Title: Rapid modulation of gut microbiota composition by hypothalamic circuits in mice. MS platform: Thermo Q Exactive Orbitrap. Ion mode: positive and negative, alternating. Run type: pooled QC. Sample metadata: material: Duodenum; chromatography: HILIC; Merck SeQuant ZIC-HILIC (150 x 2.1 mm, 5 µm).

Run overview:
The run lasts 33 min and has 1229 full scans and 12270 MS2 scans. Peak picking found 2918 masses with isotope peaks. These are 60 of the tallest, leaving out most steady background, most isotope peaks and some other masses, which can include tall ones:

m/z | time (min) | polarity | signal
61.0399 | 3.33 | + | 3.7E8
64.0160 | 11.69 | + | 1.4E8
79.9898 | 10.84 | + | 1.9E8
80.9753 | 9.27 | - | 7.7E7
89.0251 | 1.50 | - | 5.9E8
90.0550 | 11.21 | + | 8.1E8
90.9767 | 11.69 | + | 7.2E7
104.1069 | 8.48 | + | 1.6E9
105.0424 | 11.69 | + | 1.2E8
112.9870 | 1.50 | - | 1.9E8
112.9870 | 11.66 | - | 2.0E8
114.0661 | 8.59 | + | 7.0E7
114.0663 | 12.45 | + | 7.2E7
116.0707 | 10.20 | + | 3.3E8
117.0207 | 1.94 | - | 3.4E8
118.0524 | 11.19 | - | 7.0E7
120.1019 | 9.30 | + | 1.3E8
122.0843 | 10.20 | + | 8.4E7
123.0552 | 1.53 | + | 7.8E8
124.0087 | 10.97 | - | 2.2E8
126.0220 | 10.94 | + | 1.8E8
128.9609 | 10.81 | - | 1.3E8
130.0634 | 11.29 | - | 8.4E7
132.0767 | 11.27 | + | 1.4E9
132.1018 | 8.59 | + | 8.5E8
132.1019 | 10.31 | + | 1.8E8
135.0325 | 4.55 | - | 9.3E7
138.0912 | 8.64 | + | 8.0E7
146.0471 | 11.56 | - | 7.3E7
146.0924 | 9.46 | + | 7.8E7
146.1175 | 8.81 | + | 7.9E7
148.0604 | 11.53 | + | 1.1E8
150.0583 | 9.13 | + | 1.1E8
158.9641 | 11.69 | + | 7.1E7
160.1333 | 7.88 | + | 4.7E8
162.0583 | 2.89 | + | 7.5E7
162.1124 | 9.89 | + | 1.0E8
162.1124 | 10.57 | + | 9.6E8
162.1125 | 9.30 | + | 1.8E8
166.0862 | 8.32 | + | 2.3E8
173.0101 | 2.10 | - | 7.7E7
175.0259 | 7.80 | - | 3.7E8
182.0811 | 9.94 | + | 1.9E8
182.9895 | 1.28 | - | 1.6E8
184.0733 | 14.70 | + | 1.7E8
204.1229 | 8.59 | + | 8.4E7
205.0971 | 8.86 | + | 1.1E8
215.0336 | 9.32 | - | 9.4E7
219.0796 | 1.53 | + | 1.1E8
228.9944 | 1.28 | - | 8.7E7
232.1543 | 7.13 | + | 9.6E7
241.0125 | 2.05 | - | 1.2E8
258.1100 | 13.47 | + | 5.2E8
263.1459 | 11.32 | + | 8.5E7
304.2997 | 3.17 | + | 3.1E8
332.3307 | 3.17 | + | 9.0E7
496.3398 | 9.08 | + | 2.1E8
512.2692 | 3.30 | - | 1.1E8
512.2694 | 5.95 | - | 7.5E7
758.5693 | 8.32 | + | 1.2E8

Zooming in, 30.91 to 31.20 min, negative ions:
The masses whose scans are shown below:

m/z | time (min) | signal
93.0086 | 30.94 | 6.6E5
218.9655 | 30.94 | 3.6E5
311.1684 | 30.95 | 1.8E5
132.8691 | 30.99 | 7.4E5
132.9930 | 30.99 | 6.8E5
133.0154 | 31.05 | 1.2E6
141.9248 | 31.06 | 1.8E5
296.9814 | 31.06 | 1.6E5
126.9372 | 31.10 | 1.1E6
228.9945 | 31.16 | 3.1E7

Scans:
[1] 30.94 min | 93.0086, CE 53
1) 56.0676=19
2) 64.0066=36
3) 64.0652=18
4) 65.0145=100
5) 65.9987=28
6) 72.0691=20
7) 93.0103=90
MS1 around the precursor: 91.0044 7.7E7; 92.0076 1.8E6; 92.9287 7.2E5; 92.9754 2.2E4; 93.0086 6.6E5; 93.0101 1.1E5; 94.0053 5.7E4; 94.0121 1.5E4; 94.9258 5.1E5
Mass differences fit CO to 65.0145. The spectrum may be mixed.

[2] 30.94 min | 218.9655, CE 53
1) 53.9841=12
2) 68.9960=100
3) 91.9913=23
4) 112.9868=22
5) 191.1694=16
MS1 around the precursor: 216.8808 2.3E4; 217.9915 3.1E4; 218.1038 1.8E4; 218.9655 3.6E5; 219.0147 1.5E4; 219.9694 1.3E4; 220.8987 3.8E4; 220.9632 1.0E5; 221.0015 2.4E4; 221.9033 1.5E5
Tentative composition C3H2ClF6O2-. This scan alone may not settle the call.
Fragment ions: 68.9960 CF3-

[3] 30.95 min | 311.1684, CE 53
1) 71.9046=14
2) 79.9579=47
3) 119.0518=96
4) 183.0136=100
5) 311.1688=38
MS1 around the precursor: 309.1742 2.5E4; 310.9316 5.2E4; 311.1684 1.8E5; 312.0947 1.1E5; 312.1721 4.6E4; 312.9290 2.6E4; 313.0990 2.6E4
Ion formula C17H27O3S-; adduct and structure open. This scan alone may not settle the call.

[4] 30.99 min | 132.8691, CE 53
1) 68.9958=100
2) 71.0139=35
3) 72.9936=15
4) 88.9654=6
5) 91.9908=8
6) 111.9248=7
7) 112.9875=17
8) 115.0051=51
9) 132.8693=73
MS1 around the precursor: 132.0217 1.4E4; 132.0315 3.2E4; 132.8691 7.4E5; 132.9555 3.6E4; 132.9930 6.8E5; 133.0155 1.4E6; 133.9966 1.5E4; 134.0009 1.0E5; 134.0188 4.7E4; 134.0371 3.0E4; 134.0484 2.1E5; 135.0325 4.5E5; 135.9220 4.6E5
No confident match or formula. The spectrum may be mixed.

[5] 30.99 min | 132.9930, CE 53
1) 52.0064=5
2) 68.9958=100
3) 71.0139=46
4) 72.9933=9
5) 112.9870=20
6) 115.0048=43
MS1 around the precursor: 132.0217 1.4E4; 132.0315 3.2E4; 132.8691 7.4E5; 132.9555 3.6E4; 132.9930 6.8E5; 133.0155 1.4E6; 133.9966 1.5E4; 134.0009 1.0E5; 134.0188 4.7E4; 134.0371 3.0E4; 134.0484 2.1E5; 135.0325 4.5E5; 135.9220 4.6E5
Fragments with one fitting formula: 71.0139 C3H3O2-. The spectrum may be mixed.

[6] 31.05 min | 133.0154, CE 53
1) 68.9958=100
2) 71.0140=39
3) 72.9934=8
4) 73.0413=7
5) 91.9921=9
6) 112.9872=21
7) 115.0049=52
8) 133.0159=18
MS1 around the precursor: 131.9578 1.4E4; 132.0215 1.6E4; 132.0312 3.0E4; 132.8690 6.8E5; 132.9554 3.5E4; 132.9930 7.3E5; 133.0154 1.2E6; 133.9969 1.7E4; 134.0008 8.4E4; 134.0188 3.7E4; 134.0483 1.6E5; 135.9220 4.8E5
Tentative composition C5HN4O-. This scan alone may not settle the call. The spectrum may be mixed.

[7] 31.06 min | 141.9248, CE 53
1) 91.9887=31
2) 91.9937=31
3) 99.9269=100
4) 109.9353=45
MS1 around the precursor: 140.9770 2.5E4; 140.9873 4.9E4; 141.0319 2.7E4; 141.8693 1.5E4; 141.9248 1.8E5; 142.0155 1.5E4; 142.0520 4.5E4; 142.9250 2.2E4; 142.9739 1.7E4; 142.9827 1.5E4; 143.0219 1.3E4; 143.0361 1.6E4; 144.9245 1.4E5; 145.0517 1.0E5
Reads as inorganic or metal-containing ion. This scan alone may not settle the call.

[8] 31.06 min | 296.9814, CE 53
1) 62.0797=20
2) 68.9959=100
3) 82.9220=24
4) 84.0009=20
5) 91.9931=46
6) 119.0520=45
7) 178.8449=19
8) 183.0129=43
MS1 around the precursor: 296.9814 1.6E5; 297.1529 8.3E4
Tentative composition C5H4F6NaO6-. Another ion of the same compound would help confirm this. Some main peaks are unassigned, so the spectrum may be mixed.

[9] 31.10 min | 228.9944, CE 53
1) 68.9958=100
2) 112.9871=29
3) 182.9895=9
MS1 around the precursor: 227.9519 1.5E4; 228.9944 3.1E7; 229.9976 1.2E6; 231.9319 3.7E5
Tentative composition C4H3F6O4-.
Fragment ions: 182.9895 C3HF6O2-; 68.9958 CF3-

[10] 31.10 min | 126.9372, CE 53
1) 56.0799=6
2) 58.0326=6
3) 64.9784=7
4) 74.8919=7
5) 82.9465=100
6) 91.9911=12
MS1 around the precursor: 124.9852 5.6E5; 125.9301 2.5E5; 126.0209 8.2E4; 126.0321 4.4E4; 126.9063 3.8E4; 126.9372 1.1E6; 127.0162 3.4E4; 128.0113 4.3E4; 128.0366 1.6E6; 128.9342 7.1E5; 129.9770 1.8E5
Reads as inorganic or metal-containing ion.

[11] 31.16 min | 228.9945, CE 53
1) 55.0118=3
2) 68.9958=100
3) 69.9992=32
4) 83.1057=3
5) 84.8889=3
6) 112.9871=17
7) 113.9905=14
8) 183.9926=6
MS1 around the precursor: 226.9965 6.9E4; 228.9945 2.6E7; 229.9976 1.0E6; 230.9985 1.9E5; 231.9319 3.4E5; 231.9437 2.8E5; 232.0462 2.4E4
Ion formula C4H3F6O4-; adduct and structure open. This scan alone may not settle the call.
Fragment ions: 68.9958 CF3-

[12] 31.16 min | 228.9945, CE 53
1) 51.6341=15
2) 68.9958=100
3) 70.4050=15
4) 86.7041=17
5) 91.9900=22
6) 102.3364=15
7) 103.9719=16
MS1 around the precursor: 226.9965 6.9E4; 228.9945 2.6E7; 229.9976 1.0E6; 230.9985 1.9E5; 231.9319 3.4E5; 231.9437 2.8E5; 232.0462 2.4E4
Ion formula C4H3F6O4-; adduct and structure open. Class: Organooxygen compounds. This scan alone may not settle the call.
Fragment ions: 68.9958 CF3-

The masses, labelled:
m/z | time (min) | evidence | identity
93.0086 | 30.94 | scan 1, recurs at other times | unknown (perhaps background, or a peak's tail)
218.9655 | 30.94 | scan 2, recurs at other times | tentatively C3H2ClF6O2- (perhaps background, or a peak's tail)
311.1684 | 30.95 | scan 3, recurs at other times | probably C17H27O3S- (perhaps background, or a peak's tail)
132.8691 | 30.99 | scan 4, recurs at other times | unknown (perhaps background, or a peak's tail)
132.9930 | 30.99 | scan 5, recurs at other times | unknown (perhaps background, or a peak's tail)
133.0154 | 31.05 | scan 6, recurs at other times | tentatively C5HN4O- (the spectrum may be mixed) (perhaps background, or a peak's tail)
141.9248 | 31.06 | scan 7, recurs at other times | probably an inorganic or metal-containing ion (perhaps background, or a peak's tail)
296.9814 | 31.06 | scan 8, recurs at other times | tentatively C5H4F6NaO6- (the spectrum may be mixed) (perhaps background, or a peak's tail)
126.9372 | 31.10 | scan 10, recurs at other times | probably an inorganic or metal-containing ion (perhaps background, or a peak's tail)
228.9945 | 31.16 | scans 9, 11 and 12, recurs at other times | tentatively C4H3F6O4- (perhaps background, or a peak's tail)